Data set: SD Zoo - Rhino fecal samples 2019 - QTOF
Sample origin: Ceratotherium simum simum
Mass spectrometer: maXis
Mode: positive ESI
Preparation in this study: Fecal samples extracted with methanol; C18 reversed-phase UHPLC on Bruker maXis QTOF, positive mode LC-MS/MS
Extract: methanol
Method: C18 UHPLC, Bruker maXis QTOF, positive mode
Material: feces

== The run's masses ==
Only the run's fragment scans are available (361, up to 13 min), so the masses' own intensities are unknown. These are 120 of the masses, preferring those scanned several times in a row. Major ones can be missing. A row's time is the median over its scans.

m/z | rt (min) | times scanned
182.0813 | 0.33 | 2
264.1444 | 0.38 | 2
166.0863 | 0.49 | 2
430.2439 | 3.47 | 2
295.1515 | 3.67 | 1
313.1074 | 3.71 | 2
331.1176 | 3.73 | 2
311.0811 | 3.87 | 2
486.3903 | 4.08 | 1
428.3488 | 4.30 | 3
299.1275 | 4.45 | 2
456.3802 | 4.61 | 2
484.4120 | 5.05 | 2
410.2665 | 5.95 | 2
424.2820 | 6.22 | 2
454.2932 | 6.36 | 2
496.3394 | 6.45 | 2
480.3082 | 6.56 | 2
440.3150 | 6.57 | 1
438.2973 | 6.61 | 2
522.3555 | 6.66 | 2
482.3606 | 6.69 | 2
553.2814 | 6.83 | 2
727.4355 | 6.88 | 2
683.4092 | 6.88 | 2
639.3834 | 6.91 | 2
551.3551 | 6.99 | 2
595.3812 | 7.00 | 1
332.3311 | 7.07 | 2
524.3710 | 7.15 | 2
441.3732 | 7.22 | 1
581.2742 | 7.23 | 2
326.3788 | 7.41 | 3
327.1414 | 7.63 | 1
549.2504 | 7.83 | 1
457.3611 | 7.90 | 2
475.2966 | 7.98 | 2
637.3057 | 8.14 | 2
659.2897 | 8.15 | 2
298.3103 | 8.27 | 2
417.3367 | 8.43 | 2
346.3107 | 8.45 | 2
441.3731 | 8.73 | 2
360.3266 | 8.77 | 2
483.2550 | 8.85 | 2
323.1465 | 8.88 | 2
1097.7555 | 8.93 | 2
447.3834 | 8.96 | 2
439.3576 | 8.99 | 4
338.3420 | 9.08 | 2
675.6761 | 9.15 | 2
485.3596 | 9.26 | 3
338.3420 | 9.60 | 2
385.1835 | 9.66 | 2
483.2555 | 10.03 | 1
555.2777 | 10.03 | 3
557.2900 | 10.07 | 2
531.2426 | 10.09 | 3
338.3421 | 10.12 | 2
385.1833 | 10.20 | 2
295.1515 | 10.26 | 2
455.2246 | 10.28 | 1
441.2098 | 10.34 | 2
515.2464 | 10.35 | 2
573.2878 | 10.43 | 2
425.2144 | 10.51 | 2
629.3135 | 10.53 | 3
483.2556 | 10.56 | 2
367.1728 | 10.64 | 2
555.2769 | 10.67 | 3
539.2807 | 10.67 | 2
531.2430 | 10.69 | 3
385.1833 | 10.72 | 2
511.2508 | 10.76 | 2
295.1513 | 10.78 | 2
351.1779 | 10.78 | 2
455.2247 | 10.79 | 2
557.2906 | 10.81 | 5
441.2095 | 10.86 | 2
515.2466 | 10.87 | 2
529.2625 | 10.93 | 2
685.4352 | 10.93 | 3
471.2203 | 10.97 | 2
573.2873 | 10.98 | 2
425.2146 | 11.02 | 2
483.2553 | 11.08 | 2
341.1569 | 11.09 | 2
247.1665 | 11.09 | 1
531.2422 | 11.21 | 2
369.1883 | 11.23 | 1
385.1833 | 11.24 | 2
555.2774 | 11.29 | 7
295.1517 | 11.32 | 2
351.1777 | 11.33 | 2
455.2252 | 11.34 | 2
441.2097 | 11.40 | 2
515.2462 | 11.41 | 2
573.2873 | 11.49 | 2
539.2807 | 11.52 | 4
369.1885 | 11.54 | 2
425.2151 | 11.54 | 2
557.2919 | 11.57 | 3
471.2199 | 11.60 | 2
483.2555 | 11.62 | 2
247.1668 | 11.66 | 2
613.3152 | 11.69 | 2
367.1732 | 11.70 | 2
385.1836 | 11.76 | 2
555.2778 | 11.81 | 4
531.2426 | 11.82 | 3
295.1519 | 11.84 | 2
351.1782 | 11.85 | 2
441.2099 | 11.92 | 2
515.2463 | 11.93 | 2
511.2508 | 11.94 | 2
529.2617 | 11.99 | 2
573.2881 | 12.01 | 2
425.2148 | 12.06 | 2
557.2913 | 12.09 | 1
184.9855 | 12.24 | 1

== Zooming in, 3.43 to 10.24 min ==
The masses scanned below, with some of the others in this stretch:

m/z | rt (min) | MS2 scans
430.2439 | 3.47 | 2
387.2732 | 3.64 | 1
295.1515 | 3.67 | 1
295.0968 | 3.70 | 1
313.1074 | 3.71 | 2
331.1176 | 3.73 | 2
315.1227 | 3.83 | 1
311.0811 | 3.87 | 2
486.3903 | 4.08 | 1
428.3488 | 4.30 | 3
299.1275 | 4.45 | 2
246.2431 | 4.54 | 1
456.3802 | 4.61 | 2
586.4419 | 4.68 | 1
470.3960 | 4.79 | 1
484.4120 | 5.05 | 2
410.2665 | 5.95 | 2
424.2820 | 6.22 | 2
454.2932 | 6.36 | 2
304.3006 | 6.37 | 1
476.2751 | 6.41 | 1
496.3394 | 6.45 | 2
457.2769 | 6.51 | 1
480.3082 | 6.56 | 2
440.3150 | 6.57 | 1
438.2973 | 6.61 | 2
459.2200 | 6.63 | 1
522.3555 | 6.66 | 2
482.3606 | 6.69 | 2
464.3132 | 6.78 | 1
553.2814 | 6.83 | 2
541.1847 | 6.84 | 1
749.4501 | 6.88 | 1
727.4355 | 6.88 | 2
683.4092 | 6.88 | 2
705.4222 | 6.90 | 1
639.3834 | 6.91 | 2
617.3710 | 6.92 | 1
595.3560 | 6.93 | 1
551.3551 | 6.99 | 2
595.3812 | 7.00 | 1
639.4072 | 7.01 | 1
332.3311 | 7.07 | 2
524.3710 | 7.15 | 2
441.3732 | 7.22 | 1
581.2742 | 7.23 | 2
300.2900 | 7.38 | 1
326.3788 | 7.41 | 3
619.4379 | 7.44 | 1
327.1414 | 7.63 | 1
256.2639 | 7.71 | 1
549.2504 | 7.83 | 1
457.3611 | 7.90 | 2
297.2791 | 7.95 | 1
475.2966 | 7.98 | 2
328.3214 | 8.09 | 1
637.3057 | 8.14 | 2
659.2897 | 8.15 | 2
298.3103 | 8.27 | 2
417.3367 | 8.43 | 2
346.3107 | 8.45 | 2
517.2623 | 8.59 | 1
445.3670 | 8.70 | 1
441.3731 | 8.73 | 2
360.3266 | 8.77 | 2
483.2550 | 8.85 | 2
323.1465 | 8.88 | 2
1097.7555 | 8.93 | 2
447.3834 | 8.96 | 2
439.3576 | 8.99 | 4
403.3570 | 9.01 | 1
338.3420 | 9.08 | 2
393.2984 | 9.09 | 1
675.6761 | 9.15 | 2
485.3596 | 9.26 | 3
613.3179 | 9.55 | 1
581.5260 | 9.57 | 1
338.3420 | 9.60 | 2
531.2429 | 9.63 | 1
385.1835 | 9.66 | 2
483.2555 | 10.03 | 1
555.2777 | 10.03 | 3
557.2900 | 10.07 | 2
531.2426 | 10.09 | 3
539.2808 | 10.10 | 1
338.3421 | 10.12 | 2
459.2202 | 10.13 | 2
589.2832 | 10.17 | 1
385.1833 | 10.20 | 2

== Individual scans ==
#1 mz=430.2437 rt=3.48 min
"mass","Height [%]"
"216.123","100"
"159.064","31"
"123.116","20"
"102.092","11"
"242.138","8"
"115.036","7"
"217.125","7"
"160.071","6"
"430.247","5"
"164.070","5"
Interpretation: [M+H]+ of C21H35NO8, probably COC(=O)CCC(=O)OCCN1C(C)(C)CC(OC(=O)CCC(=O)OC)CC1(C)C. Likely class: Carboxylic acids and derivatives.
Peak formulas, by exact mass: m/z 102.092 C5H12NO+; m/z 123.116 C9H15+; m/z 164.070 C9H10NO2+; m/z 216.123 C10H18NO4+; m/z 242.138 C12H20NO4+; m/z 430.247 precursor
Ranked candidates for C21H35NO8 [M+H]+: COC(=O)CCC(=O)OCCN1C(C)(C)CC(OC(=O)CCC(=O)OC)CC1(C)C: 0.78; other: 0.22

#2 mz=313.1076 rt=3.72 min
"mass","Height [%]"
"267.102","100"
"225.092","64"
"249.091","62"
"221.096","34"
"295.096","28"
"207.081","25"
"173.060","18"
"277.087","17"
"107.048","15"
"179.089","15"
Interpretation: Likely formula C18H16O5 ([M+H]+, ion C18H17O5+).
Peak formulas, by exact mass: m/z 107.048 C7H7O+; m/z 173.060 C11H9O2+; m/z 221.096 C16H13O+ (loss of C2H4O4); m/z 249.091 C17H13O2+ (loss of CH2O2 + H2O); m/z 267.102 C17H15O3+ (loss of CH2O2); m/z 295.096 C18H15O4+ (loss of H2O)

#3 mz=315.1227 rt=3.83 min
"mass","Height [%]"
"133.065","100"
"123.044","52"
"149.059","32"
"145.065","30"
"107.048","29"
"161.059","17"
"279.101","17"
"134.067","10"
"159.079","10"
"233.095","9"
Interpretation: Likely formula C18H18O5 ([M+H]+, ion C18H19O5+). Likely class: Furanoid lignans.
Peak formulas, by exact mass: m/z 107.048 C7H7O+; m/z 133.065 C9H9O+; m/z 145.065 C10H9O+; m/z 149.059 C9H9O2+; m/z 161.059 C10H9O2+; m/z 233.095 C17H13O+; m/z 279.101 C18H15O3+ (loss of 2 H2O)
Ranked candidates for C18H18O5 [M+H]+: 5-Hydroxyenterolactone, O=C1OCC(Cc2cccc(O)c2)C1Cc1cc(O)cc(O)c1: 0.21; 4'-Hydroxyenterolactone, O=C1OCC(Cc2ccc(O)c(O)c2)C1Cc1cccc(O)c1: 0.10; 4-Hydroxyenterolactone, O=C1OCC(Cc2cccc(O)c2)C1Cc1ccc(O)c(O)c1: 0.08; 2-Hydroxyenterolactone, O=C1OCC(Cc2cccc(O)c2)C1Cc1cccc(O)c1O: 0.04; 6-Hydroxyenterolactone, O=C1OCC(Cc2cccc(O)c2)C1Cc1cc(O)ccc1O: 0.04; other: 0.53

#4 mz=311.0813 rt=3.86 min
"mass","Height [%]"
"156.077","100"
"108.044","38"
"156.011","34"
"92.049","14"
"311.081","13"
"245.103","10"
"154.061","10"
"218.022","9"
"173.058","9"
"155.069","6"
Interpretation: [M+H]+ of C12H14N4O4S, probably Sulfadimethoxine, COc1cc(NS(=O)(=O)c2ccc(N)cc2)nc(OC)n1. Likely class: Benzene and substituted derivatives.
Peak formulas, by exact mass: m/z 92.049 C6H6N+ (*c1ccc(N)cc1); m/z 108.044 C6H6NO+; m/z 154.061 C6H8N3O2+ (*Nc1cc(OC)nc(OC)n1); m/z 156.011 C6H6NO2S+ (*S(=O)(=O)c1ccc(N)cc1); m/z 156.077 C6H10N3O2+ (*Nc1cc(OC)nc(OC)n1); m/z 218.022 C6H8N3O4S+ (*S(=O)(=O)Nc1cc(OC)nc(OC)n1); m/z 245.103 C12H13N4O2+ (loss of H2O2S); m/z 311.081 precursor
Ranked candidates for C12H14N4O4S [M+H]+: Sulfadimethoxine, COc1cc(NS(=O)(=O)c2ccc(N)cc2)nc(OC)n1: 0.79; sulphamoprine, COc1cc(OC)nc(NS(=O)(=O)c2ccc(N)cc2)n1: 0.09; Sulfadoxine, COc1ncnc(NS(=O)(=O)c2ccc(N)cc2)c1OC: 0.05; other: 0.07

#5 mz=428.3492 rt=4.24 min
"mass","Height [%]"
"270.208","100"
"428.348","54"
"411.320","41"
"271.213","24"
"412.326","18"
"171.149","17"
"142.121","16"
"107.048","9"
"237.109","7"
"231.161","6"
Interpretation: Ion formula C23H46N3O4+; adduct and structure open. This scan alone may not settle the call.

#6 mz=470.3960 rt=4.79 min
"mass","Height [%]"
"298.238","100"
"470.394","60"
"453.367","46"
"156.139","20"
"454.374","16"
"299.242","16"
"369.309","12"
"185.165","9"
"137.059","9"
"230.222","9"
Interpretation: Best ion formula, uncertain: C26H52N3O4+.
Peak formulas, by exact mass: m/z 185.165 C10H21N2O+; m/z 230.222 C12H28N3O+; m/z 298.238 C17H32NO3+; m/z 369.309 C21H41N2O3+; m/z 453.367 C26H49N2O4+ (loss of NH3); m/z 470.394 precursor

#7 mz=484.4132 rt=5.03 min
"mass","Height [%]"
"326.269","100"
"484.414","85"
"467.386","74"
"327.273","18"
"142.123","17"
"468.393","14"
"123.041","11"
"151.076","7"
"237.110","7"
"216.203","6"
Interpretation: Neutral losses: NH3 to 467.386. Small ions: 151.076 C9H11O2+, 142.123 C8H16NO+.

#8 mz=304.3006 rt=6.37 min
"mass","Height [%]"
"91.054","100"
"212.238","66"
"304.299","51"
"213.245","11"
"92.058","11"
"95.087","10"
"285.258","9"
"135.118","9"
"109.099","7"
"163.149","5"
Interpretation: [M]+ of C21H38N: Benzododecinium, CCCCCCCCCCCC[N+](C)(C)Cc1ccccc1, or an isomer much like it. Likely class: Benzene and substituted derivatives.
Peak formulas, by exact mass: m/z 91.054 C7H7+; m/z 135.118 C10H15+; m/z 212.238 C14H30N+ (loss of C7H8); m/z 304.299 precursor

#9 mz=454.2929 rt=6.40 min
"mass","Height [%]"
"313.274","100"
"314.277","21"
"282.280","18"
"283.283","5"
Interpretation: Level 3: LPE 16:0 | C21H44NO7P | [M+H]+.
Peak formulas, by exact mass: m/z 282.280 C18H36NO+; m/z 313.274 C19H37O3+

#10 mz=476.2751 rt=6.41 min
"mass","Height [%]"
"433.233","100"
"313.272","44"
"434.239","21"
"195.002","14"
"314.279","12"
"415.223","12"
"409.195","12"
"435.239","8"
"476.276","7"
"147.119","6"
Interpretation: Appears at about the same time as scan 9, and together they fit one molecule, C21H44NO7P, as [M+H]+ there and [M+Na]+ here. Level 3: C21H44NO7P | [M+Na]+ | LPE 16:0 or isomer. Compound class: lysophosphatidylethanolamine.
Peak formulas, by exact mass: m/z 195.002 C3H9NaO6P+; m/z 313.272 C19H37O3+; m/z 433.233 C19H39NaO7P+ (loss of C2H5N); m/z 476.276 precursor

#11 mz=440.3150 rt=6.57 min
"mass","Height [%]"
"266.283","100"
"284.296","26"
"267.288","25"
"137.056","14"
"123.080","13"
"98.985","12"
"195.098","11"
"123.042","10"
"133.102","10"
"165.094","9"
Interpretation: No annotation.

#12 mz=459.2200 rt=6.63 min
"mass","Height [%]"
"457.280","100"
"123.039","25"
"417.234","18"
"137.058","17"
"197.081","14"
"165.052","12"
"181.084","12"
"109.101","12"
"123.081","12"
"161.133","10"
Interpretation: Small ions: 109.101 C8H13+.

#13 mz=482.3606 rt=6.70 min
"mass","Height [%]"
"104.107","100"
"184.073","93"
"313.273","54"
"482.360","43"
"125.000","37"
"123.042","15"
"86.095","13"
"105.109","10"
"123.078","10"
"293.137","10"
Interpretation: Likely formula C24H52NO6P ([M+H]+, ion C24H53NO6P+). Likely class: Glycerophospholipids.
Peak formulas, by exact mass: m/z 86.095 C5H12N+; m/z 104.107 C5H14NO+; m/z 125.000 C2H6O4P+; m/z 184.073 C5H15NO4P+; m/z 313.273 C19H37O3+

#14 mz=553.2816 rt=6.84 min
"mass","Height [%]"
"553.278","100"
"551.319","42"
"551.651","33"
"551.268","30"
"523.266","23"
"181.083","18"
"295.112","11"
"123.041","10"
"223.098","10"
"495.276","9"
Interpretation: No confident match or formula.

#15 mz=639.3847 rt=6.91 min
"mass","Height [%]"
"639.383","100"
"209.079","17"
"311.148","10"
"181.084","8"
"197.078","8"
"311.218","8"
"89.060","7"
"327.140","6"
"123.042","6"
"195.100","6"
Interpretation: Unknown.

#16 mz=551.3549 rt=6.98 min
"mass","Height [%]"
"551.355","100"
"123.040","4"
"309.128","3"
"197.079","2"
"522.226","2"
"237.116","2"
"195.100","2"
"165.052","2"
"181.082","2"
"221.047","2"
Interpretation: Ion formula C29H52NaO8+; adduct and structure open. This scan alone may not settle the call.

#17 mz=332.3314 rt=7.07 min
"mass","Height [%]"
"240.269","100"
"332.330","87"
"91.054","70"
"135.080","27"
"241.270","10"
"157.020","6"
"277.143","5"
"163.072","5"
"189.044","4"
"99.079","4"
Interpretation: Ion formula C23H42N+; adduct and structure open. This scan alone may not settle the call.

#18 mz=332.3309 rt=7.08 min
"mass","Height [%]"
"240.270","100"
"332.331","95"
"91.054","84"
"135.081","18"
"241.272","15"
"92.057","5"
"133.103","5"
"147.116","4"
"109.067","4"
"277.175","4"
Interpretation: Ion formula C23H42N+; adduct and structure open. This scan alone may not settle the call.

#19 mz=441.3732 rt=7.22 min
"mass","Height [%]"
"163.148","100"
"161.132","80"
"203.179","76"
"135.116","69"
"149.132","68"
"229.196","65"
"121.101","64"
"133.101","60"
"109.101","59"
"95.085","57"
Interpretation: Soyaspongenol C, C30H48O2, [M+H]+, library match (level 2). SMILES CC1(C)C=CC2(C)CCC3(C)C(=CCC4C5(C)CCC(O)C(C)(CO)C5CCC43C)C2C1. Belongs to Prenol lipids.
Peak formulas, by exact mass: m/z 95.085 C7H11+; m/z 109.101 C8H13+; m/z 121.101 C9H13+; m/z 133.101 C10H13+; m/z 135.116 C10H15+; m/z 149.132 C11H17+; m/z 161.132 C12H17+; m/z 163.148 C12H19+; m/z 203.179 C15H23+

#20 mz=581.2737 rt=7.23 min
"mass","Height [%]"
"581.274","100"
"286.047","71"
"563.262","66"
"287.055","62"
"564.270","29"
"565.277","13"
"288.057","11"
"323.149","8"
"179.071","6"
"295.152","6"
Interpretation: Tentative formulas, best first: C31H42NaO9+, score 0.38. Neutral losses: H2O to 563.262.

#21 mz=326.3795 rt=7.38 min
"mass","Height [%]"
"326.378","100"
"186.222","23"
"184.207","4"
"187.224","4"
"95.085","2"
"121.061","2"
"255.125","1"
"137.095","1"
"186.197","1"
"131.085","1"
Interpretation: [M]+ of C22H48N; probably Didecyl-dimethylammonium, CCCCCCCCCC[N+](C)(C)CCCCCCCCCC or a near isomer. Likely class: Organonitrogen compounds. This scan alone may not settle the call.
Peak formulas, by exact mass: m/z 186.222 C12H28N+; m/z 326.378 precursor
Ranked candidates for C22H48N [M]+: Didecyl-dimethylammonium, CCCCCCCCCC[N+](C)(C)CCCCCCCCCC: 0.39; other: 0.61

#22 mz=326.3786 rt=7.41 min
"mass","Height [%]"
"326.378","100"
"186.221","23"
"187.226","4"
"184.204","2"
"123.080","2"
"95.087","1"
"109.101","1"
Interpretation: [M]+ of C22H48N: Didecyl-dimethylammonium, CCCCCCCCCC[N+](C)(C)CCCCCCCCCC, or an isomer much like it. Likely class: Organonitrogen compounds. This scan alone may not settle the call.
Peak formulas, by exact mass: m/z 186.221 C12H28N+; m/z 326.378 precursor
Ranked candidates for C22H48N [M]+: Didecyl-dimethylammonium, CCCCCCCCCC[N+](C)(C)CCCCCCCCCC: 0.35; other: 0.65

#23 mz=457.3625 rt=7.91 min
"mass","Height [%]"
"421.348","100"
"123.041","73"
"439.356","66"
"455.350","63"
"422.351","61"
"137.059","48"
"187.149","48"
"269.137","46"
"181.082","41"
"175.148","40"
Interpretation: Unknown.

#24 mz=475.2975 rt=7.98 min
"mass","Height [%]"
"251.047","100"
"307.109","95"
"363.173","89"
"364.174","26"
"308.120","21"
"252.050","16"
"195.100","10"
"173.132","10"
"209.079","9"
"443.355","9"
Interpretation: Likely formula C28H43O4P ([M+H]+, ion C28H44O4P+).
Peak formulas, by exact mass: m/z 173.132 C13H17+; m/z 251.047 C12H12O4P+; m/z 307.109 C16H20O4P+
Ranked candidates for C28H43O4P [M+H]+: bis(2,4-ditert-butylphenyl) hydrogen phosphate, CC(C)(C)c1ccc(OP(=O)(O)Oc2ccc(C(C)(C)C)cc2C(C)(C)C)c(C(C)(C)C)c1: 0.44; bis(2,6-ditert-butylphenyl) hydrogen phosphate, CC(C)(C)c1cccc(C(C)(C)C)c1OP(=O)(O)Oc1c(C(C)(C)C)cccc1C(C)(C)C: 0.07; bis(4-tert-butylphenyl) 2-ethylhexyl phosphate, CCCCC(CC)COP(=O)(Oc1ccc(C(C)(C)C)cc1)Oc1ccc(C(C)(C)C)cc1: 0.04; CC(C)(C)CC(C)(C)c1ccc(OP(=O)(O)Oc2ccc(C(C)(C)CC(C)(C)C)cc2)cc1: 0.03; other: 0.42

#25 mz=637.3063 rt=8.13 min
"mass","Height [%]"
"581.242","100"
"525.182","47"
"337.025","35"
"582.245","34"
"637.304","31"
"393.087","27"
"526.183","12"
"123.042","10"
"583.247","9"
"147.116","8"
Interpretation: Best ion formula, uncertain: C33H51O8P2+.
Peak formulas, by exact mass: m/z 147.116 C11H15+; m/z 337.025 C18H10O5P+; m/z 393.087 C15H23O8P2+; m/z 581.242 C29H43O8P2+ (loss of C4H8); m/z 637.304 precursor
Ranked candidates for C33H50O8P2 [M+H]+: CC(C)(C)c1ccc(OP2(=O)OCC3(CO2)COP(=O)(Oc2ccc(C(C)(C)C)cc2C(C)(C)C)OC3)c(C(C)(C)C)c1: 0.47; other: 0.53

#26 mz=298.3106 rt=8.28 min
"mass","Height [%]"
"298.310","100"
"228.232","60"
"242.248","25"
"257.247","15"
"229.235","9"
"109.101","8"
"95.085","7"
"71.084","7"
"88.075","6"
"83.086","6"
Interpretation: Tentatively amylamine-C14:0, CCCCCCCCCCCCCC(=O)NCCCCC or a related isomer (C19H39NO, [M+H]+).
Peak formulas, by exact mass: m/z 83.086 C6H11+; m/z 88.075 C4H10NO+; m/z 95.085 C7H11+; m/z 109.101 C8H13+; m/z 228.232 C14H30NO+ (loss of C5H10); m/z 242.248 C15H32NO+ (loss of C4H8); m/z 298.310 precursor

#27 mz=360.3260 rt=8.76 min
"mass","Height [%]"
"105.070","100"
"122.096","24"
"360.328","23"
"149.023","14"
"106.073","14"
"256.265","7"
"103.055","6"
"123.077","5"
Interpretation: Ion formula C24H42NO+; adduct and structure open. This scan alone may not settle the call.
Peak formulas, by exact mass: m/z 105.070 C8H9+; m/z 122.096 C8H12N+; m/z 360.328 precursor

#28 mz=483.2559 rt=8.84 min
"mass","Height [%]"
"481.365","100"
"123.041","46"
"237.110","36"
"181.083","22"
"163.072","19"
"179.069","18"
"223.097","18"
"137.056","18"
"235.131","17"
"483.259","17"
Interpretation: Unassigned.

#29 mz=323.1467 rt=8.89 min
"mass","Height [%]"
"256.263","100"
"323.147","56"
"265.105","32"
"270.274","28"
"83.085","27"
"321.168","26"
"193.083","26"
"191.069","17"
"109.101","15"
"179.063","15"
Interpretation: Best ion formula, uncertain: C15H24NaO6+.

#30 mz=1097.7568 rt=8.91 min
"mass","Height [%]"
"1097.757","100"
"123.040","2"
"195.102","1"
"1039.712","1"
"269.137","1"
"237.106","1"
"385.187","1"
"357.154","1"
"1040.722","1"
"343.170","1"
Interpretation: Tentatively CCC(C)CC(C)CC(C)CC1NC(=O)C(C(C)C)N(C)C(=O)C(C(C)CC)OC(=O)C(C(C)(C)O)N(C)C(=O)C(CC(C)C)NC(=O)C(C(C)C)N(C)C(=O)C(C(C)CC)NC(=O)C2CCCN2C(=O)CN(C)C1=O or a related isomer (C57H102N8O11, [M+Na]+). Likely class: Peptidomimetics. This ion alone may not settle the call.
Peak formulas, by exact mass: m/z 1040.722 C56H99N5NaO11+ (loss of CH3N3); m/z 1097.757 precursor

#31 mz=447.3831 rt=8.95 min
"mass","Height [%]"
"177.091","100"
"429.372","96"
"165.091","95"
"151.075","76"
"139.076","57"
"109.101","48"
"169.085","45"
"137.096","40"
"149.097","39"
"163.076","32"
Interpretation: Ion formula C29H51O3+; adduct and structure open. Likely class: Prenol lipids.
Peak formulas, by exact mass: m/z 109.101 C8H13+; m/z 137.096 C9H13O+; m/z 139.076 C8H11O2+; m/z 151.075 C9H11O2+; m/z 163.076 C10H11O2+; m/z 165.091 C10H13O2+; m/z 169.085 C9H13O3+; m/z 177.091 C11H13O2+; m/z 429.372 C29H49O2+ (loss of H2O)

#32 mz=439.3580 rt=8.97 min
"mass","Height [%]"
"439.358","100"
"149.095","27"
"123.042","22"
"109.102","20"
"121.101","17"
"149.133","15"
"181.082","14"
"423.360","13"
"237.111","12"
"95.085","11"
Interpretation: Ion formula C30H47O2+; adduct and structure open.

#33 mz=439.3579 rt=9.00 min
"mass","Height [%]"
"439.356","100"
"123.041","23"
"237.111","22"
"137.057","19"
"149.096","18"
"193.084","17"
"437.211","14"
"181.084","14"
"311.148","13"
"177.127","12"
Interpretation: Ion formula C30H47O2+; adduct and structure open. This scan alone may not settle the call.

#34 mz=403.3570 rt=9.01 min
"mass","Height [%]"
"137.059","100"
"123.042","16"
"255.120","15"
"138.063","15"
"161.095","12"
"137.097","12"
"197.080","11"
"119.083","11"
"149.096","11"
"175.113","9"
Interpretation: Ion formula C27H47O2+; adduct and structure open.
Peak formulas, by exact mass: m/z 149.096 C10H13O+; m/z 161.095 C11H13O+
Ranked candidates for C27H46O2 [M+H]+: cholest-5-ene-3beta,24-diol, CC(C)C(O)CCC(C)C1CCC2C3CC=C4CC(O)CCC4(C)C3CCC12C: 0.07; 25-Hydroxycholesterol, CC(CCCC(C)(C)O)C1CCC2C3CC=C4CC(O)CCC4(C)C3CCC12C: 0.07; delta-Tocopherol, Cc1cc(O)cc2c1OC(C)(CCCC(C)CCCC(C)CCCC(C)C)CC2: 0.06; other: 0.80

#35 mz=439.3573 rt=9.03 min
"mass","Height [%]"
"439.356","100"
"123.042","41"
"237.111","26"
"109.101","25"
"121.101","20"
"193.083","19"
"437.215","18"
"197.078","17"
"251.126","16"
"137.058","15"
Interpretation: Best ion formula, uncertain: C30H47O2+. This scan alone may not settle the call. Some main peaks are unassigned, so the spectrum may be mixed.

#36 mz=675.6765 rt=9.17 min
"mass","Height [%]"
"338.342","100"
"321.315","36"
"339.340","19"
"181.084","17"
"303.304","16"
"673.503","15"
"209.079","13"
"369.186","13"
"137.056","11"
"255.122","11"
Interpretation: Best ion formula, uncertain: C44H87N2O2+.
Peak formulas, by exact mass: m/z 303.304 C22H39+; m/z 321.315 C22H41O+; m/z 338.342 C22H44NO+

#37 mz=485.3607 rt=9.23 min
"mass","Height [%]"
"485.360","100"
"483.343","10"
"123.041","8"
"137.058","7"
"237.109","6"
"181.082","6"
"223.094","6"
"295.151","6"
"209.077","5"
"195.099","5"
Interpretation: Ion formula C29H50NaO4+; adduct and structure open. This ion alone may not settle the call.

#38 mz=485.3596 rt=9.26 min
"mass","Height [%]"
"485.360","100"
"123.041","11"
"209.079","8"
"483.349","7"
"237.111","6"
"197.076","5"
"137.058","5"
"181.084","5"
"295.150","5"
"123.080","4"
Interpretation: Ion formula C29H50NaO4+; adduct and structure open. This ion alone may not settle the call.

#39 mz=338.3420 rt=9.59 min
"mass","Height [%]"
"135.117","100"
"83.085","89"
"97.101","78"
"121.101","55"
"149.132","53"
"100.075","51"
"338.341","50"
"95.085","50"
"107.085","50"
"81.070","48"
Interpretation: Likely formula C22H43NO ([M+H]+, ion C22H44NO+). Likely class: Fatty Acyls.
Peak formulas, by exact mass: m/z 81.070 C6H9+; m/z 83.085 C6H11+; m/z 95.085 C7H11+; m/z 97.101 C7H13+; m/z 100.075 C5H10NO+; m/z 107.085 C8H11+; m/z 121.101 C9H13+; m/z 135.117 C10H15+; m/z 149.132 C11H17+; m/z 338.341 precursor

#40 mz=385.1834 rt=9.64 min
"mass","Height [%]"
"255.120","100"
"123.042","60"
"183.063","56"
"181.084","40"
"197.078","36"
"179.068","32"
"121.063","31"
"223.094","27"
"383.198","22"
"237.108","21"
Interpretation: Best ion formula, uncertain: C17H30NaO8+.

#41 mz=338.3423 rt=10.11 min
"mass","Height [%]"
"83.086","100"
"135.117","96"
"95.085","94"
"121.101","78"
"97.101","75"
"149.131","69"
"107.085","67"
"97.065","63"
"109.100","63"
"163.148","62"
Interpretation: Likely formula C22H43NO ([M+H]+, ion C22H44NO+). Likely class: Fatty Acyls.
Peak formulas, by exact mass: m/z 83.086 C6H11+; m/z 95.085 C7H11+; m/z 97.065 C6H9O+; m/z 97.101 C7H13+; m/z 107.085 C8H11+; m/z 109.100 C8H13+; m/z 121.101 C9H13+; m/z 135.117 C10H15+; m/z 163.148 C12H19+

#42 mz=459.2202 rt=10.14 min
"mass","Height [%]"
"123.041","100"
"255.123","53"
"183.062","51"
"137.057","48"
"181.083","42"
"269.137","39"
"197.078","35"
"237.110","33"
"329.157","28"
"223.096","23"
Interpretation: Best ion formula, uncertain: C20H36NaO10+. This ion alone may not settle the call.
Peak formulas, by exact mass: m/z 269.137 C14H21O5+; m/z 329.157 C14H26NaO7+

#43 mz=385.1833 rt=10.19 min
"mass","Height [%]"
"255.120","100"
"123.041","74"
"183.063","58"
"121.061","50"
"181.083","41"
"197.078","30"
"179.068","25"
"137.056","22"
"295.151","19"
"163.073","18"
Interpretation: Best ion formula, uncertain: C17H30NaO8+.
Peak formulas, by exact mass: m/z 163.073 C8H12NaO2+

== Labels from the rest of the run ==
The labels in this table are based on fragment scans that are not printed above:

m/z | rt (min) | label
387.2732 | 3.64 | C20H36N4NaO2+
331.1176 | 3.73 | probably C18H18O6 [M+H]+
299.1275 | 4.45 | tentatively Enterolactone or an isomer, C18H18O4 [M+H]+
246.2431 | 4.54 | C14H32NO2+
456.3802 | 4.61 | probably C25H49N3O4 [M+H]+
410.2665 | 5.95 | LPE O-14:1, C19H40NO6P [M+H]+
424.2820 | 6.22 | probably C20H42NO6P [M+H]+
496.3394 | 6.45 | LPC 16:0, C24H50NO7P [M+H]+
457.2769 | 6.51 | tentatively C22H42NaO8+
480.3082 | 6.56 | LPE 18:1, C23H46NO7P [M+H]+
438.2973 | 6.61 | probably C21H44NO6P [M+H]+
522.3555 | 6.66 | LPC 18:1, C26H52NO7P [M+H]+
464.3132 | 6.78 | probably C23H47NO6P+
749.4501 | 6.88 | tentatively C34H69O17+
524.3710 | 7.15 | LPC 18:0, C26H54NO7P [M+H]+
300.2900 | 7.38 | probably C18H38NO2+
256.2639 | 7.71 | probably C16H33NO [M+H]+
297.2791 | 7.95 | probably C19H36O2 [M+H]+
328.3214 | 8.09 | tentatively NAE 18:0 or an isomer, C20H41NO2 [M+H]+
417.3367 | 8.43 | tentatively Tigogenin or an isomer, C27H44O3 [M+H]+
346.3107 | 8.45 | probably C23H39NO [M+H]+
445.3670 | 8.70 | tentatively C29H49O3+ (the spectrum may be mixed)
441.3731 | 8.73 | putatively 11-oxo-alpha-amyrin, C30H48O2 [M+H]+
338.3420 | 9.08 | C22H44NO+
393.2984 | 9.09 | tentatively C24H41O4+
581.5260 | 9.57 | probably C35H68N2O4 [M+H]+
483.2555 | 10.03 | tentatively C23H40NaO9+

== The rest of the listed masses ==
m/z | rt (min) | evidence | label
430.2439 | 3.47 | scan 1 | likely COC(=O)CCC(=O)OCCN1C(C)(C)CC(OC(=O)CCC(=O)OC)CC1(C)C, C21H35NO8 [M+H]+, usually a lab contaminant
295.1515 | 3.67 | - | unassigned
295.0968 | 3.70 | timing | probably [M+H-2H2O]+ of the molecule that gives 331.1176 (C18H18O6)
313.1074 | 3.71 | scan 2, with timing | probably [M+H-H2O]+ of the molecule that gives 331.1176 (C18H18O6)
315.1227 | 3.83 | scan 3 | probably C18H18O5 [M+H]+
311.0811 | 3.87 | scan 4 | likely Sulfadimethoxine, C12H14N4O4S [M+H]+, often an added standard
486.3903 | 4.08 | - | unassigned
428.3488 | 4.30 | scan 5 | probably C23H46N3O4+
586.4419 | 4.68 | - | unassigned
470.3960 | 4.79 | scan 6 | tentatively C26H52N3O4+
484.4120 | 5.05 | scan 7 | unassigned
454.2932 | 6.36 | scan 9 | LPE 16:0, C21H44NO7P [M+H]+
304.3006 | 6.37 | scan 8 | Benzododecinium or an isomer, C21H38N [M]+, usually a lab contaminant
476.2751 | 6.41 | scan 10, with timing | probably [M+Na]+ of the molecule that gives 454.2932 (LPE 16:0)
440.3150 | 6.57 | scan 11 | unassigned
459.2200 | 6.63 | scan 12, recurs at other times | unassigned (perhaps background, or a peak's tail)
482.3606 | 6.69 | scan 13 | probably C24H52NO6P [M+H]+
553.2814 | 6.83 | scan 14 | unassigned
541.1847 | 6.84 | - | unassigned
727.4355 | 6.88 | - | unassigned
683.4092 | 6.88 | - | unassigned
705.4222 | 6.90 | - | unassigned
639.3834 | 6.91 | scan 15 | unassigned
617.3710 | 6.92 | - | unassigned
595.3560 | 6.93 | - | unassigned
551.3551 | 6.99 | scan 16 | probably C29H52NaO8+
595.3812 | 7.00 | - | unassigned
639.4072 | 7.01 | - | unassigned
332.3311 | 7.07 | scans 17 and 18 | probably C23H42N+
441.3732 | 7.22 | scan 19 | putatively Soyaspongenol C, C30H48O2 [M+H]+
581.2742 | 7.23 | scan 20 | unassigned
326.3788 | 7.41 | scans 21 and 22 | likely Didecyl-dimethylammonium or an isomer, C22H48N [M]+, usually a lab contaminant
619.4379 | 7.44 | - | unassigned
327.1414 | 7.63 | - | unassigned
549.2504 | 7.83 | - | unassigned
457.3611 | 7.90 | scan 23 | unassigned
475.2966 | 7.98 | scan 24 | probably C28H43O4P [M+H]+
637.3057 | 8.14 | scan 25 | tentatively C33H51O8P2+
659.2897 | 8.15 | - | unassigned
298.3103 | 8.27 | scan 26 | tentatively amylamine-C14:0 or an isomer, C19H39NO [M+H]+
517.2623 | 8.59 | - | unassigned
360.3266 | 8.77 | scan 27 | probably C24H42NO+
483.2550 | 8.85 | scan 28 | unassigned
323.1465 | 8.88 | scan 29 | tentatively C15H24NaO6+
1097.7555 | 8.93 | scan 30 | tentatively CCC(C)CC(C)CC(C)CC1NC(=O)C(C(C)C)N(C)C(=O)C(C(C)CC)OC(=O)C(C(C)(C)O)N(C)C(=O)C(CC(C)C)NC(=O)C(C(C)C)N(C)C(=O)C(C(C)CC)NC(=O)C2CCCN2C(=O)CN(C)C1=O or an isomer, C57H102N8O11 [M+Na]+
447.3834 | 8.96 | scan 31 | C29H51O3+
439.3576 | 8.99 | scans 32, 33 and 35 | probably C30H47O2+
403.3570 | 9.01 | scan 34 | C27H47O2+
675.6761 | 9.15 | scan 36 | tentatively C44H87N2O2+
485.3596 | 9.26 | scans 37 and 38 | probably C29H50NaO4+
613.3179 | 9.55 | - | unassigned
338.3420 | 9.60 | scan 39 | probably C22H43NO [M+H]+
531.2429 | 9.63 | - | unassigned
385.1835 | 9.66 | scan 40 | tentatively C17H30NaO8+
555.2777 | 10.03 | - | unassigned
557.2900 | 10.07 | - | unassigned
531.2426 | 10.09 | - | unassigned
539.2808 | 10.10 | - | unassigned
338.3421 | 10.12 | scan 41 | probably C22H43NO [M+H]+
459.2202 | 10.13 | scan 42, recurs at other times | tentatively C20H36NaO10+ (perhaps background, or a peak's tail)
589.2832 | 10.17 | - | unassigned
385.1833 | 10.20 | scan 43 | tentatively C17H30NaO8+

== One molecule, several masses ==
- At 3.73 min, 3 masses probably come from one molecule, C18H18O6: 331.1176 [M+H]+, 313.1074 [M+H-H2O]+ and 295.0968 [M+H-2H2O]+.
- At 6.36 min, 2 masses probably come from one molecule, LPE 16:0 (C21H44NO7P): 454.2932 [M+H]+ and 476.2751 [M+Na]+.